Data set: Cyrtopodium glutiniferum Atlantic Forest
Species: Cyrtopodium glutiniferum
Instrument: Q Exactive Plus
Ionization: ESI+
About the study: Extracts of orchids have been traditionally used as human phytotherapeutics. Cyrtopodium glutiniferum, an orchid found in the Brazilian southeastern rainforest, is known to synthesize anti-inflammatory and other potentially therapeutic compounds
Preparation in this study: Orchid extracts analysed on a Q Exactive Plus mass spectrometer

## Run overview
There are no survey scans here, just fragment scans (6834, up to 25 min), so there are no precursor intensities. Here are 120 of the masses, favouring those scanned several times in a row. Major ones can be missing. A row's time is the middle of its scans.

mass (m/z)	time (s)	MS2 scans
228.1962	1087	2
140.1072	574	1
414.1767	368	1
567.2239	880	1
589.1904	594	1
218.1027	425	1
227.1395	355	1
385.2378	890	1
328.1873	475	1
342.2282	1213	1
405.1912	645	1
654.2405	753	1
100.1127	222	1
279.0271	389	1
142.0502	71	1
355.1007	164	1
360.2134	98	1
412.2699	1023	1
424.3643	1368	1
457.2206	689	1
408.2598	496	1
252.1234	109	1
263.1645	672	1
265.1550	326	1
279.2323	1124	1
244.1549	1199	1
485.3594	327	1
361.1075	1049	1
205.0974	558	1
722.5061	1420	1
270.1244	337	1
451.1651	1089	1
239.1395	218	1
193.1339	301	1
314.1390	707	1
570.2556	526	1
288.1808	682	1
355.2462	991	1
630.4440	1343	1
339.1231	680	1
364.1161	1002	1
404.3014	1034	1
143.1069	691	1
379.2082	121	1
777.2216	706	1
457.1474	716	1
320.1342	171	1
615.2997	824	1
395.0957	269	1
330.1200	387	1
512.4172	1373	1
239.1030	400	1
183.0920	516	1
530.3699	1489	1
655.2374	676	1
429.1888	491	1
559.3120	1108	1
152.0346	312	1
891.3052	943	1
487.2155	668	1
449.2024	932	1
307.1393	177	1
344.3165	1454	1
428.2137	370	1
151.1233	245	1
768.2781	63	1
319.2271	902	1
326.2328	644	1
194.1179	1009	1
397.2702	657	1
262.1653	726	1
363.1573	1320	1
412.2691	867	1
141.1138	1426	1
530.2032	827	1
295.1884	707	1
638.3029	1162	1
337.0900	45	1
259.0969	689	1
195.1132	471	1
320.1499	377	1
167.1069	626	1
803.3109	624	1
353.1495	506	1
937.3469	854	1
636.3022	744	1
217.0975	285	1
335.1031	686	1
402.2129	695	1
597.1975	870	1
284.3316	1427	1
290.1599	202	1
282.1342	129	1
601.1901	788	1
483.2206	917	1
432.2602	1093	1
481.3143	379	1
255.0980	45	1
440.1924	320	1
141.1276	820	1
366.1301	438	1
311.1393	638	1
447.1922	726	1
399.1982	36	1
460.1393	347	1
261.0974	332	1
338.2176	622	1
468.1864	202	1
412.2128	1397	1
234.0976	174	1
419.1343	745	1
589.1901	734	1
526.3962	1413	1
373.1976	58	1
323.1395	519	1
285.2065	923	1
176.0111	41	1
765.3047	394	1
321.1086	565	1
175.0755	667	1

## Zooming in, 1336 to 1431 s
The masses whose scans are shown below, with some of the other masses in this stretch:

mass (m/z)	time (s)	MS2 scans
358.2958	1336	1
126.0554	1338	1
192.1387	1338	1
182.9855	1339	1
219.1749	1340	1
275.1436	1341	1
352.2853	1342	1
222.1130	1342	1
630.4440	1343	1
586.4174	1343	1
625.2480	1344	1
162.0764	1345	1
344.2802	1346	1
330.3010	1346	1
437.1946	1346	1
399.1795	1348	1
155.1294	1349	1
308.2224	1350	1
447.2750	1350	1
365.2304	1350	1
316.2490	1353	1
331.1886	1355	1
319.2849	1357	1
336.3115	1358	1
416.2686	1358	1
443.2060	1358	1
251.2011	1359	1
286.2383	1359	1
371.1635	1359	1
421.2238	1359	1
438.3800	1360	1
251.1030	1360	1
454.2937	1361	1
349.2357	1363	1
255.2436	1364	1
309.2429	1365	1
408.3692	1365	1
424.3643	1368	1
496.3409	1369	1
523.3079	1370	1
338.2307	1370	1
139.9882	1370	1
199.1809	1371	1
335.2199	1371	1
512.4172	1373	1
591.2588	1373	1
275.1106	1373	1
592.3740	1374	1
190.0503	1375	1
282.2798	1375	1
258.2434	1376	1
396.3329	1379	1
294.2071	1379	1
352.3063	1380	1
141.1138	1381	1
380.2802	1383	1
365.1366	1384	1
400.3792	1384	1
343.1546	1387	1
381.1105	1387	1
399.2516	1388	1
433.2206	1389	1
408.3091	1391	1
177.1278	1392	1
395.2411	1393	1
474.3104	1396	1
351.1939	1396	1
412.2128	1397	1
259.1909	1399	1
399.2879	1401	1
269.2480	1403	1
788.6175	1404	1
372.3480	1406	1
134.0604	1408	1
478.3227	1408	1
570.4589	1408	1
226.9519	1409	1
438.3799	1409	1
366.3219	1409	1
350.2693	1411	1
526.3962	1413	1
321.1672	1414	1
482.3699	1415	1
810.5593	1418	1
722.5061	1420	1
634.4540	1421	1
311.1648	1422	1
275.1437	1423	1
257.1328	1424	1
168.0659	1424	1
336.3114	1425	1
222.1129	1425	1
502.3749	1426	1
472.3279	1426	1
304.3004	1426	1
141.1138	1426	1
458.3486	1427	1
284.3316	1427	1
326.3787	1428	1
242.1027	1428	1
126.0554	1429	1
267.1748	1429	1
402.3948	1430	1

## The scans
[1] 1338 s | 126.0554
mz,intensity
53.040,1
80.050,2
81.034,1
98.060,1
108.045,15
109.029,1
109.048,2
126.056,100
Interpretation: Ion formula C6H8NO2+; adduct and structure open.
Assigned peaks: 53.040 C4H5+ (C2H3NO2 lost); 80.050 C5H6N+ (CH2O2 lost); 81.034 C5H5O+ (CH3NO lost); 98.060 C5H8NO+ (CO lost); 108.045 C6H6NO+ (H2O lost); 109.029 C6H5O2+ (NH3 lost); 126.056 C6H8NO2+ (precursor)

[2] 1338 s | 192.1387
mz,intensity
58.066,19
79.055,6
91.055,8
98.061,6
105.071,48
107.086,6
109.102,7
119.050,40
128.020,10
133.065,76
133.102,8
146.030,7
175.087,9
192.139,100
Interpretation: Ion formula C12H18NO+; adduct and structure open.
Assigned peaks: 58.066 C3H8N+; 79.055 C6H7+; 91.055 C7H7+; 98.061 C5H8NO+ (C7H10 lost); 105.071 C8H9+ (C4H9NO lost); 107.086 C8H11+ (C4H7NO lost); 109.102 C8H13+ (C4H5NO lost); 119.050 C8H7O+ (C4H11N lost); 133.065 C9H9O+ (C3H9N lost); 133.102 C10H13+ (C2H5NO lost); 192.139 C12H18NO+ (precursor)

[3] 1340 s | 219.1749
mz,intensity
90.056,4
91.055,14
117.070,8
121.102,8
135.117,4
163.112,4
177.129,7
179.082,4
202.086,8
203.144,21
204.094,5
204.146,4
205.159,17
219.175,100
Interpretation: Ion formula C15H23O+; adduct and structure open.
Candidates for C15H24O2 [M+H-H2O]+, with the chance of each: 3,5-Di-tert-butyl-4-hydroxybenzyl alcohol, CC(C)(C)c1cc(CO)cc(C(C)(C)C)c1O: 0.06; 2,6-di-tert-butyl-4-methoxyphenol, COc1cc(C(C)(C)C)c(O)c(C(C)(C)C)c1: 0.05; other: 0.89
Assigned peaks: 91.055 C7H7+; 117.070 C9H9+; 121.102 C9H13+ (C6H10O lost); 135.117 C10H15+ (C5H8O lost); 163.112 C11H15O+ (C4H8 lost); 177.129 C12H17O+ (C3H6 lost); 203.144 C14H19O+ (CH4 lost); 219.175 C15H23O+ (precursor)

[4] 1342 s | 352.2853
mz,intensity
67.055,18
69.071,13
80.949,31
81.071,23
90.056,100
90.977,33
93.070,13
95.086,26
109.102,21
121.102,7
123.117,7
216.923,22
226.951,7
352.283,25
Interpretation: Tentatively the lipid FA 18:2 amide of alanine (C21H37NO3, [M+H]+).
Assigned peaks: 67.055 C5H7+; 69.071 C5H9+; 81.071 C6H9+; 90.056 C3H8NO2+; 93.070 C7H9+; 95.086 C7H11+; 109.102 C8H13+; 121.102 C9H13+; 123.117 C9H15+; 352.283 C21H38NO3+ (precursor)

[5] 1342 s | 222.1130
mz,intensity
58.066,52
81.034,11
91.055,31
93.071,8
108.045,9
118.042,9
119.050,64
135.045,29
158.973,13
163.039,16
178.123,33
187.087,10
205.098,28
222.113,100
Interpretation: Ion formula C12H16NO3+; adduct and structure open.
Assigned peaks: 58.066 C3H8N+; 81.034 C5H5O+; 91.055 C7H7+; 93.071 C7H9+; 108.045 C6H6NO+; 118.042 C8H6O+•; 119.050 C8H7O+; 135.045 C8H7O2+ (C4H9NO lost); 163.039 C9H7O3+ (C3H9N lost); 178.123 C11H16NO+ (CO2 lost); 222.113 C12H16NO3+ (precursor)

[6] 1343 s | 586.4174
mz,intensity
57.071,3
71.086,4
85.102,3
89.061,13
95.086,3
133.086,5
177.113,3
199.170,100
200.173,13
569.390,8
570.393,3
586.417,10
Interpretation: Likely CCCCCCCCCC(=O)OCCOCCOCCOCCOCCOCCOCCOCCOCCO (C28H56O11, [M+NH4]+).
Candidates for C28H56O11 [M+NH4]+, with the chance of each: CCCCCCCCCC(=O)OCCOCCOCCOCCOCCOCCOCCOCCOCCO: 0.71; other: 0.29
Assigned peaks: 89.061 C4H9O2+ from *CCOCCO; 133.086 C6H13O3+ from *CCOCCOCCO; 199.170 C12H23O2+ from *CCOC(=O)CCCCCCCCC; 586.417 C28H60NO11+ (precursor)

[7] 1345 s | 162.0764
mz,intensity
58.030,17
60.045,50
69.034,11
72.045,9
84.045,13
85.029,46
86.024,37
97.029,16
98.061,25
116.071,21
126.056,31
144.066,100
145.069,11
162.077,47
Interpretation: Ion formula C6H12NO4+; adduct and structure open.
Candidates, with the chance of each: 2-amino-3,4,5,6-tetrahydroxyhexanal, NC(C=O)C(O)C(O)C(O)CO as [M+H-H2O]+: 0.11; Glucosamine, NC1C(O)OC(CO)C(O)C1O as [M+H-H2O]+: 0.05; 3-amino-2,3-dideoxy-scyllo-inosose, NC1CC(=O)C(O)C(O)C1O as [M+H]+: 0.03; other: 0.81
Assigned peaks: 58.030 C2H4NO+; 60.045 C2H6NO+; 69.034 C4H5O+ (C2H7NO3 lost); 72.045 C3H6NO+ (C3H6O3 lost); 84.045 C4H6NO+ (C2H6O3 lost); 85.029 C4H5O2+ (C2H7NO2 lost); 86.024 C3H4NO2+ (C3H8O2 lost); 97.029 C5H5O2+; 98.061 C5H8NO+ (CH2O2 + H2O lost); 116.071 C5H10NO2+ (CH2O2 lost); 126.056 C6H8NO2+ (2 H2O lost); 144.066 C6H10NO3+ (H2O lost); 162.077 C6H12NO4+ (precursor)

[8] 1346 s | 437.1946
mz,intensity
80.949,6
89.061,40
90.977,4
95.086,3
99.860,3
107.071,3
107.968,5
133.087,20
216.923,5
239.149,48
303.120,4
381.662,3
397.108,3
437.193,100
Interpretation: Tentative composition C24H30NaO6+. The call may need more than this one scan.
Candidates for C24H30O6 [M+Na]+, with the chance of each: Dimethyldibenzylidene sorbitol, Cc1ccc(C2OC3COC(c4ccc(C)c(C)c4)OC3C(C(O)CO)O2)cc1C: 0.11; other: 0.89
Assigned peaks: 95.086 C7H11+; 107.071 C4H11O3+; 239.149 C10H23O6+; 437.193 C24H30NaO6+ (precursor)

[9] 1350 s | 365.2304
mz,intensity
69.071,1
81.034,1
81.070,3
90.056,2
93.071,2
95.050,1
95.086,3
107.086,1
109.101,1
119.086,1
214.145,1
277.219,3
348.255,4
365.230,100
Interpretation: Ion C19H34NaO5+, likely [M+Na]+ of C19H34O5; structure open.
Assigned peaks: 69.071 C5H9+; 81.034 C5H5O+; 81.070 C6H9+; 93.071 C7H9+; 95.050 C6H7O+; 95.086 C7H11+; 107.086 C8H11+; 109.101 C8H13+; 119.086 C9H11+; 365.230 C19H34NaO5+ (precursor)

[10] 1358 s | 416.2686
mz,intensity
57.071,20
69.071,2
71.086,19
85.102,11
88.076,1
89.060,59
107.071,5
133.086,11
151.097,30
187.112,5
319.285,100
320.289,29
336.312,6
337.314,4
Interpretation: [M+NH4]+ of C18H38O7S; a weak lead is 2-[2-(2-dodecoxyethoxy)ethoxy]ethyl hydrogen sulfate, CCCCCCCCCCCCOCCOCCOCCOS(=O)(=O)O or something close to it. Class: Organic sulfuric acids and derivatives.
Assigned peaks: 57.071 C4H9+; 71.086 C5H11+; 85.102 C6H13+; 89.060 C4H9O2+; 107.071 C4H11O3+; 133.086 C6H13O3+; 151.097 C6H15O4+; 187.112 C13H15O+; 319.285 C18H39O4+ (H3NO3S lost)

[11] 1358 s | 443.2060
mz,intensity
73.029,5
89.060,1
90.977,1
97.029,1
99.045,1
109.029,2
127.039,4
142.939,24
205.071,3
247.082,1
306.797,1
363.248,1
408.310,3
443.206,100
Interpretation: Comes out with scan 10, and together they fit one molecule, C18H38O7S, as [M+NH4]+ there and [M+2Na-H]+ here. From this scan alone: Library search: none. Formula: undetermined. Low-mass fragments fit 127.039 C6H7O3+, 109.029 C6H5O2+, 99.045 C5H7O2+, 73.029 C3H5O2+.

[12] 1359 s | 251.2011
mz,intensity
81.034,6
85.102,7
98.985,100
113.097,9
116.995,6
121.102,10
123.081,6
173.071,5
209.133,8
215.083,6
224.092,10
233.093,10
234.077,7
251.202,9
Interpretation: Tentative composition C16H27O2+. Another ion of the same compound would help confirm this. Some main peaks are unassigned, so the spectrum may be mixed.

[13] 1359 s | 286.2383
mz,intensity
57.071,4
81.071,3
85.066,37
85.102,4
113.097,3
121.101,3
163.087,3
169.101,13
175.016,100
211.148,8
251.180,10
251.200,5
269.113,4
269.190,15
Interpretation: Tentative composition C16H32NO3+. Some main peaks are unassigned, so the spectrum may be mixed.

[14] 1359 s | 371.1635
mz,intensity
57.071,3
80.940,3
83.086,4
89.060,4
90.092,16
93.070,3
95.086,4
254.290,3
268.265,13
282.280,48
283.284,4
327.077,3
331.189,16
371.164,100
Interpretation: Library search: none. Formula: undetermined. Low-mass fragments fit 95.086 C7H11+, 93.070 C7H9+, 90.092 C4H12NO+, 89.060 C4H9O2+.

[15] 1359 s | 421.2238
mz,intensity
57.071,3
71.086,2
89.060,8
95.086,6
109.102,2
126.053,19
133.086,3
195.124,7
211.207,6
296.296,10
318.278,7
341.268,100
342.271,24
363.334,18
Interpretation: Appears at about the same time as scan 10, and the two masses fit one molecule, C18H38O7S, as [M+NH4]+ there and [M+Na]+ here. [M+Na]+ of C18H38O7S; a weak lead is 2-[2-(2-dodecoxyethoxy)ethoxy]ethyl hydrogen sulfate, CCCCCCCCCCCCOCCOCCOCCOS(=O)(=O)O or something close to it.
Assigned peaks: 89.060 C4H9O2+; 95.086 C7H11+; 195.124 C8H19O5+; 211.207 C14H27O+; 341.268 C18H38NaO4+ (SO3 lost)

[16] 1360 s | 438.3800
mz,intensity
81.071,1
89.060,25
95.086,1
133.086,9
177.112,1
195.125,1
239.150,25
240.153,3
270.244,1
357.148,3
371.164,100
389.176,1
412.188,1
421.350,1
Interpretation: Ion formula C23H52NO6+; adduct and structure open. A better scan would help confirm this. Some main peaks are unassigned, so the spectrum may be mixed.

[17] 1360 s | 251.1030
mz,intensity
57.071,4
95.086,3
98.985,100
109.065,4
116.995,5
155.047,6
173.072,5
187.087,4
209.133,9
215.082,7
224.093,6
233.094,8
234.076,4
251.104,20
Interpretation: Tentative composition C12H15N2O4+. Some main peaks are unassigned, so the spectrum may be mixed.

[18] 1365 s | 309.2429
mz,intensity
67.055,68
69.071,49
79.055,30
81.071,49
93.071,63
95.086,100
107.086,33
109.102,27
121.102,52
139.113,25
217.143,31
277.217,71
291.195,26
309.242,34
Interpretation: Tentatively the lipid FA 18:3;O methyl ester (C19H32O3, [M+H]+).
Assigned peaks: 67.055 C5H7+; 69.071 C5H9+; 79.055 C6H7+; 81.071 C6H9+; 93.071 C7H9+; 95.086 C7H11+; 107.086 C8H11+; 109.102 C8H13+; 121.102 C9H13+; 139.113 C9H15O+; 277.217 C18H29O2+ (CH4O lost); 309.242 C19H33O3+ (precursor)

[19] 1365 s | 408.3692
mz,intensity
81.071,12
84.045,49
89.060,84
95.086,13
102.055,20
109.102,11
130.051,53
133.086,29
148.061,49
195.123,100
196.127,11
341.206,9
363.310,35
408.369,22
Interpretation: Tentative composition C22H50NO5+. Another ion of the same compound would help confirm this.
Assigned peaks: 81.071 C6H9+; 84.045 C4H6NO+; 95.086 C7H11+; 102.055 C4H8NO2+; 109.102 C8H13+; 195.123 C8H19O5+; 408.369 C22H50NO5+ (precursor)

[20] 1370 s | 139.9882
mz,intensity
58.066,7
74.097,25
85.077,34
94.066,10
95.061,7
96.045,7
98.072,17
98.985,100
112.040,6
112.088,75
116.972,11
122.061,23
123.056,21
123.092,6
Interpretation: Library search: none. Formula: undetermined.

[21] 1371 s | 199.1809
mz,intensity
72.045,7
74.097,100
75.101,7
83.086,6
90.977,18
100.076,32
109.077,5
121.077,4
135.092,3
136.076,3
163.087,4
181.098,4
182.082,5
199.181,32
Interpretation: Ion C11H23N2O+, likely [M+H]+ of C11H22N2O; structure open. A better scan would help confirm this.
Candidates for C11H22N2O [M+H]+, with the chance of each: 3-cyclohexyl-1,1-diethylurea, CCN(CC)C(=O)NC1CCCCC1: 0.15; 3-(cyclopentylmethyl)-1,1-diethylurea, CCN(CC)C(=O)NCC1CCCC1: 0.05; other: 0.80
Assigned peaks: 72.045 C3H6NO+; 74.097 C4H12N+; 83.086 C6H11+; 100.076 C5H10NO+ (C6H13N lost); 109.077 C6H9N2+; 199.181 C11H23N2O+ (precursor)

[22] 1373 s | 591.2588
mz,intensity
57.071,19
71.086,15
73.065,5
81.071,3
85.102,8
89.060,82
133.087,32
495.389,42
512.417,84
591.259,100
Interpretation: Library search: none. Formula: undetermined. Low-mass fragments fit 133.087 C6H13O3+, 89.060 C4H9O2+, 85.102 C6H13+, 73.065 C4H9O+, 71.086 C5H11+, 57.071 C4H9+.

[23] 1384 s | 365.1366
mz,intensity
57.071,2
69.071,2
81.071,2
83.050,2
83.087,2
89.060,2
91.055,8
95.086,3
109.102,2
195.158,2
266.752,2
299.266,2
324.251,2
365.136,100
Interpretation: Tentatively Di(propylene glycol) dibenzoate, CC(COCC(C)OC(=O)c1ccccc1)OC(=O)c1ccccc1 (C20H22O5, [M+Na]+). Another ion of the same compound would help confirm this.
Assigned peaks: 57.071 C4H9+; 69.071 C5H9+; 81.071 C6H9+; 83.050 C5H7O+; 83.087 C6H11+; 91.055 C7H7+; 95.086 C7H11+; 109.102 C8H13+; 365.136 C20H22NaO5+ (precursor)

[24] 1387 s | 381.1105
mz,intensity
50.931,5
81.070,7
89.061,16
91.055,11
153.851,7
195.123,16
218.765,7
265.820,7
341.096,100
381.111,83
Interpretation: Elutes with scan 23, and the two masses fit one molecule, C20H22O5, as [M+Na]+ there and [M+K]+ here. So this ion is probably C20H22KO5+.

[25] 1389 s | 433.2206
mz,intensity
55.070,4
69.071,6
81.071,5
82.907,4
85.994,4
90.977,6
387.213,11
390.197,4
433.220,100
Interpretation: Tentative composition C22H34NaO7+. A better scan would help confirm this.

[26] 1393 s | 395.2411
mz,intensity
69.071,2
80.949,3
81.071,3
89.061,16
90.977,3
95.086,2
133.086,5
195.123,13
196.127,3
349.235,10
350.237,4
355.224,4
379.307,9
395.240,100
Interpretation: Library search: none. Formula: undetermined. Low-mass fragments fit 133.086 C6H13O3+, 95.086 C7H11+, 89.061 C4H9O2+, 81.071 C6H9+.

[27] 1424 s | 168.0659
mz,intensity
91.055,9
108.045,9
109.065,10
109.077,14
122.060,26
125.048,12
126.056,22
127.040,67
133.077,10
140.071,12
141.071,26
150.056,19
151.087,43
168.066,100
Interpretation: Ion formula C8H10NO3+; adduct and structure open.
Assigned peaks: 91.055 C7H7+ (CH3NO3 lost); 108.045 C6H6NO+ (C2H4O2 lost); 109.065 C7H9O+ (CHNO2 lost); 122.060 C7H8NO+ (CH2O2 lost); 125.048 C6H7NO2+•; 126.056 C6H8NO2+ (C2H2O lost); 127.040 C6H7O3+ (C2H3N lost); 140.071 C7H10NO2+ (CO lost); 150.056 C8H8NO2+ (H2O lost); 168.066 C8H10NO3+ (precursor)

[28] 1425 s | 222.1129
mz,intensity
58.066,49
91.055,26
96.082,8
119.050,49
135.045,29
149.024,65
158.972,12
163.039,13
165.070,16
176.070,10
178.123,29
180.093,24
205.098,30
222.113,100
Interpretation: Ion C12H16NO3+, likely [M+H]+ of C12H15NO3; structure open.
Assigned peaks: 58.066 C3H8N+; 91.055 C7H7+; 96.082 C6H10N+; 119.050 C8H7O+; 135.045 C8H7O2+ (C4H9NO lost); 149.024 C8H5O3+ (C4H11N lost); 163.039 C9H7O3+ (C3H9N lost); 176.070 C10H10NO2+ (C2H6O lost); 178.123 C11H16NO+ (CO2 lost); 222.113 C12H16NO3+ (precursor)

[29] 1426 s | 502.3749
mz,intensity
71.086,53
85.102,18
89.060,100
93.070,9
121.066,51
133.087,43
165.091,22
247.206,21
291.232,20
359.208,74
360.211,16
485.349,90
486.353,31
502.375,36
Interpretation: Ion C27H52NO7+, likely [M+NH4]+ of C27H48O7; structure open. Class: Benzene and substituted derivatives.
Candidates for C27H48O7 [M+NH4]+, with the chance of each: CCCCCCC(C)(C)c1ccc(OCCOCCOCCOCCOCCOCCO)cc1: 0.21; CCCCCCCCCc1ccc(OCCOCCOCCOCCOCCOCCO)cc1: 0.14; other: 0.65
Assigned peaks: 71.086 C5H11+; 85.102 C6H13+; 93.070 C7H9+; 121.066 C8H9O+; 165.091 C10H13O2+; 359.208 C18H31O7+; 485.349 C27H49O7+ (NH3 lost); 502.375 C27H52NO7+ (precursor)

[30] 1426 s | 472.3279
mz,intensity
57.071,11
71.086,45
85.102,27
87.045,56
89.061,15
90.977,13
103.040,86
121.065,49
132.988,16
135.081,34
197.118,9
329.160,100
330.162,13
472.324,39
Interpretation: Ion C25H46NO7+, likely [M+NH4]+ of C25H42O7; structure open.
Candidates for C25H42O7 [M+NH4]+, with the chance of each: CCCCCCCCCc1ccc(OCCOCCOCCOCCOCC(=O)O)cc1: 0.11; other: 0.89
Assigned peaks: 57.071 C4H9+; 71.086 C5H11+; 85.102 C6H13+; 87.045 C4H7O2+; 103.040 C4H7O3+; 121.065 C8H9O+; 135.081 C9H11O+; 197.118 C11H17O3+; 329.160 C16H25O7+; 472.324 C25H46NO7+ (precursor)

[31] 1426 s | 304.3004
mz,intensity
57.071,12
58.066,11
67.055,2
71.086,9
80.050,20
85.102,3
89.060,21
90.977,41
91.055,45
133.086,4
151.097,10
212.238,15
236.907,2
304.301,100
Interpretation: [M]+ of C21H38N; a weak lead is Benzododecinium, CCCCCCCCCCCC[N+](C)(C)Cc1ccccc1 or something close to it.
Candidates for C21H38N [M]+, with the chance of each: Benzododecinium, CCCCCCCCCCCC[N+](C)(C)Cc1ccccc1: 0.49; Cetylpyridinium, CCCCCCCCCCCCCCCC[n+]1ccccc1: 0.10; other: 0.41
Assigned peaks: 57.071 C4H9+; 58.066 C3H8N+; 67.055 C5H7+; 71.086 C5H11+; 80.050 C5H6N+; 85.102 C6H13+; 91.055 C7H7+; 212.238 C14H30N+ (C7H8 lost); 304.301 C21H38N+ (precursor)

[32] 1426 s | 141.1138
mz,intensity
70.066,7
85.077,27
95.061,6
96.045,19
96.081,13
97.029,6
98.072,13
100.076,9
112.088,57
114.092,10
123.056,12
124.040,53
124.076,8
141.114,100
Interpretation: Ion C6H13N4+, likely [M+H]+ of C6H12N4; structure open.

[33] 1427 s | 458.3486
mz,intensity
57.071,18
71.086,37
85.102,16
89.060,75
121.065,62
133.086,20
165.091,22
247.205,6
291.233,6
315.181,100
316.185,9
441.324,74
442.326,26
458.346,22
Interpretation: [M+NH4]+ of C25H44O6; a weak lead is CCCCCCC(C)(C)c1ccc(OCCOCCOCCOCCOCCO)cc1 or something close to it.
Candidates for C25H44O6 [M+NH4]+, with the chance of each: CCCCCCC(C)(C)c1ccc(OCCOCCOCCOCCOCCO)cc1: 0.40; CCCCCCCCCc1ccc(OCCOCCOCCOCCOCCO)cc1: 0.12; CCC(C)CCC(CC)c1ccc(OCCOCCOCCOCCOCCO)cc1: 0.03; other: 0.45
Assigned peaks: 57.071 C4H9+; 71.086 C5H11+; 85.102 C6H13+; 121.065 C8H9O+; 165.091 C10H13O2+; 315.181 C16H27O6+; 441.324 C25H45O6+ (NH3 lost); 458.346 C25H48NO6+ (precursor)

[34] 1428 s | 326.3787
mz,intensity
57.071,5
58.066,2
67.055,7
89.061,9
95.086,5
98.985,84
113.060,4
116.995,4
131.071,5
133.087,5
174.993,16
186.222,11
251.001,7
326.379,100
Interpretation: Ion formula C22H48N+; adduct and structure open.

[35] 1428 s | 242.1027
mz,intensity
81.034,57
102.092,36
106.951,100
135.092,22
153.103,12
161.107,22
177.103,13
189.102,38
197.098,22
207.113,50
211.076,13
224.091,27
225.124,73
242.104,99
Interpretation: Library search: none. Formula: undetermined. Low-mass fragments fit 102.092 C5H12NO+, 81.034 C5H5O+.

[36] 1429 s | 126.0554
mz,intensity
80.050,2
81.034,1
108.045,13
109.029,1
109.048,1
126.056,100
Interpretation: Ion formula C6H8NO2+; adduct and structure open.
Assigned peaks: 80.050 C5H6N+ (CH2O2 lost); 81.034 C5H5O+ (CH3NO lost); 108.045 C6H6NO+ (H2O lost); 109.029 C6H5O2+ (NH3 lost); 126.056 C6H8NO2+ (precursor)

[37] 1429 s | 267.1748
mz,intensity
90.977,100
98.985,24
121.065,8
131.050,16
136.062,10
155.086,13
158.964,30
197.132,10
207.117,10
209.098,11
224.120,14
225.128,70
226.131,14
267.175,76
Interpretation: Tentative composition C19H23O+. The call may need more than this one scan.

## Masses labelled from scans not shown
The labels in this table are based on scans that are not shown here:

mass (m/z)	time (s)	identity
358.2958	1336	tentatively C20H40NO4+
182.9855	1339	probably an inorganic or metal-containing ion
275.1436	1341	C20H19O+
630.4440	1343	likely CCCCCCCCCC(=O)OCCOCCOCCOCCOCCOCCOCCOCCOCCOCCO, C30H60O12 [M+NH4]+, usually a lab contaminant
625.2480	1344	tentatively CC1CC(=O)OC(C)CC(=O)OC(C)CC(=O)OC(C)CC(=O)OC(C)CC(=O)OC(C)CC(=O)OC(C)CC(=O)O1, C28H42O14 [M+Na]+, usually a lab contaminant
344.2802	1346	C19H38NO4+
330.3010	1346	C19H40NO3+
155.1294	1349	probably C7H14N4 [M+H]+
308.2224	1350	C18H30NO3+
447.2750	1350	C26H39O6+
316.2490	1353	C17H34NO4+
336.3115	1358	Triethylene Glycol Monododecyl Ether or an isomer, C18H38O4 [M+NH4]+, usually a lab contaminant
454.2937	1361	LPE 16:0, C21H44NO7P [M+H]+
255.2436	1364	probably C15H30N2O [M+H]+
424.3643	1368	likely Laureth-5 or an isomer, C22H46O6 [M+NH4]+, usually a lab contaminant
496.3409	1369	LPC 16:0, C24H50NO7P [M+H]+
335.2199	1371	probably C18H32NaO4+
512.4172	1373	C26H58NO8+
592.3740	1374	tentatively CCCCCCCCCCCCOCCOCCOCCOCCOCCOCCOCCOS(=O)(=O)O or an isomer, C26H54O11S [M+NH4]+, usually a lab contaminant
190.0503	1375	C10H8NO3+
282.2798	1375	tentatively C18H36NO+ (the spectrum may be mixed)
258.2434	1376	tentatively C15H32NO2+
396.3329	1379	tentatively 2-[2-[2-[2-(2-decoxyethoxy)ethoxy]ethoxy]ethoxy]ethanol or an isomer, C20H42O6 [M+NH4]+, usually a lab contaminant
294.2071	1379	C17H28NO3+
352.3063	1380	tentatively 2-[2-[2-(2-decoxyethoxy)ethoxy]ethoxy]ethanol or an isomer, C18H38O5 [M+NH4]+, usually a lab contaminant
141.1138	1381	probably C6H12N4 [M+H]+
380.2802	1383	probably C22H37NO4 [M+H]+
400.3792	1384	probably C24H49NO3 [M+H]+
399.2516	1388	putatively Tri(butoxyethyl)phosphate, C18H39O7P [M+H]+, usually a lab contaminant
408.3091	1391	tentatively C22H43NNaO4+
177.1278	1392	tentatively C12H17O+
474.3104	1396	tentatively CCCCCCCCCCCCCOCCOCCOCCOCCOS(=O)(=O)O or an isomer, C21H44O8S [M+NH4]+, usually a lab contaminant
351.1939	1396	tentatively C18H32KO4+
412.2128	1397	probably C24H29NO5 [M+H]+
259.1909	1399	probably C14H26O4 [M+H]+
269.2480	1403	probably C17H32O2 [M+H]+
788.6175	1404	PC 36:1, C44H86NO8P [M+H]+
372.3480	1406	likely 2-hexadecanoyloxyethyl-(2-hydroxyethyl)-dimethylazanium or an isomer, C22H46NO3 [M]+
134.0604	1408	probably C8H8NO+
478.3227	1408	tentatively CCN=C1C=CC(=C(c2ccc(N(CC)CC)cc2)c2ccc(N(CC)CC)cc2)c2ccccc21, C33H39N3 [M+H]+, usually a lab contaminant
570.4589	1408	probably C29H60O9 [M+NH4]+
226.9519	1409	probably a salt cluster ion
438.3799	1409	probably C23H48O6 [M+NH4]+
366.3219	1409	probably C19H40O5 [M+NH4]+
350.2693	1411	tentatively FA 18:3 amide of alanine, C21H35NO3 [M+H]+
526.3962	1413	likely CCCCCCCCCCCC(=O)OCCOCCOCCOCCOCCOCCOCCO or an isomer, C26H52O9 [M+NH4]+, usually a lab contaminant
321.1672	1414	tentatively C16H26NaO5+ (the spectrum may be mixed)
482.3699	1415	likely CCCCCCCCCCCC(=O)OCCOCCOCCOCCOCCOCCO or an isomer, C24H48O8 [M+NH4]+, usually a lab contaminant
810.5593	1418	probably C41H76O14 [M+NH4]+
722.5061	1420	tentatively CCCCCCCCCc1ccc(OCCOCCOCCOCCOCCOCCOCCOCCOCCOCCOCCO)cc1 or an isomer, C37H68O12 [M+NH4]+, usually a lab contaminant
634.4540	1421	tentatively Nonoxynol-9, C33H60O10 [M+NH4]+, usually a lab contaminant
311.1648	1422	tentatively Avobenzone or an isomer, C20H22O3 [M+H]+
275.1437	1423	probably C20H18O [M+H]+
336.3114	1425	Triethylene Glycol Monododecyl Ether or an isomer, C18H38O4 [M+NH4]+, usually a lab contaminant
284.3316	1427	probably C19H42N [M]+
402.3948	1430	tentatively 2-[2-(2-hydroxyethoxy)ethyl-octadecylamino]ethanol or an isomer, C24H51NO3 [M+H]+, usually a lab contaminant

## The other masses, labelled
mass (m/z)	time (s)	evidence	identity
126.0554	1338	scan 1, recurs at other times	C6H8NO2+ (perhaps background, or a peak's tail)
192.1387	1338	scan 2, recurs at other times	C12H18NO+ (perhaps background, or a peak's tail)
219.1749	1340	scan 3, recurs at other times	C15H23O+ (perhaps background, or a peak's tail)
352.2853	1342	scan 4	tentatively FA 18:2 amide of alanine, C21H37NO3 [M+H]+
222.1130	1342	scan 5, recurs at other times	C12H16NO3+ (perhaps background, or a peak's tail)
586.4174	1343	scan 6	likely CCCCCCCCCC(=O)OCCOCCOCCOCCOCCOCCOCCOCCOCCO, C28H56O11 [M+NH4]+, usually a lab contaminant
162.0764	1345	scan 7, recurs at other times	C6H12NO4+ (perhaps background, or a peak's tail)
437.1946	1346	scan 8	tentatively C24H30NaO6+
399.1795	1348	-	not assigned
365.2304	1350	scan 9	probably C19H34O5 [M+Na]+
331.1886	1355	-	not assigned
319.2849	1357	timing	probably [M+H]+ of the molecule that gives 336.3115 (Triethylene Glycol Monododecyl Ether or an isomer), usually a lab contaminant
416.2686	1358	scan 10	tentatively 2-[2-(2-dodecoxyethoxy)ethoxy]ethyl hydrogen sulfate or an isomer, C18H38O7S [M+NH4]+, usually a lab contaminant
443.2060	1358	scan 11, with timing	probably [M+2Na-H]+ of the molecule that gives 416.2686 (C18H38O7S), usually a lab contaminant
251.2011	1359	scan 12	tentatively C16H27O2+ (the spectrum may be mixed)
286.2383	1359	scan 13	tentatively C16H32NO3+ (the spectrum may be mixed)
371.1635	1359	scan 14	not assigned
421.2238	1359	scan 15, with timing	probably [M+Na]+ of the molecule that gives 416.2686 (C18H38O7S), usually a lab contaminant
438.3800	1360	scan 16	probably C23H52NO6+ (the spectrum may be mixed)
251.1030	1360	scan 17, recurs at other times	tentatively C12H15N2O4+ (the spectrum may be mixed) (perhaps background, or a peak's tail)
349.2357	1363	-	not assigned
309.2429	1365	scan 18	tentatively FA 18:3;O methyl ester, C19H32O3 [M+H]+
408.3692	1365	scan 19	tentatively C22H50NO5+
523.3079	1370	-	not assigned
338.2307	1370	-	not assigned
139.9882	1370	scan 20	not assigned
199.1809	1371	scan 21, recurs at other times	probably C11H22N2O [M+H]+ (perhaps background, or a peak's tail)
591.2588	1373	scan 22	not assigned
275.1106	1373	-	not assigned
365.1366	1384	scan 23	tentatively Di(propylene glycol) dibenzoate, C20H22O5 [M+Na]+, usually a lab contaminant
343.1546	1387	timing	probably [M+H]+ of the molecule that gives 365.1366 (tentatively Di(propylene glycol) dibenzoate), usually a lab contaminant
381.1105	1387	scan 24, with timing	probably [M+K]+ of the molecule that gives 365.1366 (tentatively Di(propylene glycol) dibenzoate), usually a lab contaminant
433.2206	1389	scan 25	tentatively C22H34NaO7+
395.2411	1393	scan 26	not assigned
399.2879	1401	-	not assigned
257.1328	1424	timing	probably [M+H-H2O]+ of the molecule that gives 275.1437 (C20H18O)
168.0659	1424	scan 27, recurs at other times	C8H10NO3+ (perhaps background, or a peak's tail)
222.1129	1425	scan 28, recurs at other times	probably C12H15NO3 [M+H]+ (perhaps background, or a peak's tail)
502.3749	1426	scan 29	probably C27H48O7 [M+NH4]+
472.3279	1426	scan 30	probably C25H42O7 [M+NH4]+
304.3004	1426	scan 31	tentatively Benzododecinium or an isomer, C21H38N [M]+, usually a lab contaminant
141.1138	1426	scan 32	probably C6H12N4 [M+H]+
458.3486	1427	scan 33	tentatively CCCCCCC(C)(C)c1ccc(OCCOCCOCCOCCOCCO)cc1 or an isomer, C25H44O6 [M+NH4]+, usually a lab contaminant
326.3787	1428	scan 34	probably C22H48N+
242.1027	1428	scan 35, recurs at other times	not assigned (perhaps background, or a peak's tail)
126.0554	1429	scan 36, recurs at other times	C6H8NO2+ (perhaps background, or a peak's tail)
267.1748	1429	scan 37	tentatively C19H23O+

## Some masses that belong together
- At 1358 s, 2 masses probably come from one molecule, Triethylene Glycol Monododecyl Ether or an isomer (C18H38O4), usually a lab contaminant: 336.3115 [M+NH4]+ and 319.2849 [M+H]+.
- At 1358 s, 3 masses probably come from one molecule, tentatively 2-[2-(2-dodecoxyethoxy)ethoxy]ethyl hydrogen sulfate or an isomer (C18H38O7S), usually a lab contaminant: 416.2686 [M+NH4]+, 421.2238 [M+Na]+ and 443.2060 [M+2Na-H]+.
- At 1384 s, 3 masses probably come from one molecule, tentatively Di(propylene glycol) dibenzoate (C20H22O5), usually a lab contaminant: 365.1366 [M+Na]+, 343.1546 [M+H]+ and 381.1105 [M+K]+.
- At 1423 s, 2 masses probably come from one molecule, C20H18O: 275.1437 [M+H]+ and 257.1328 [M+H-H2O]+.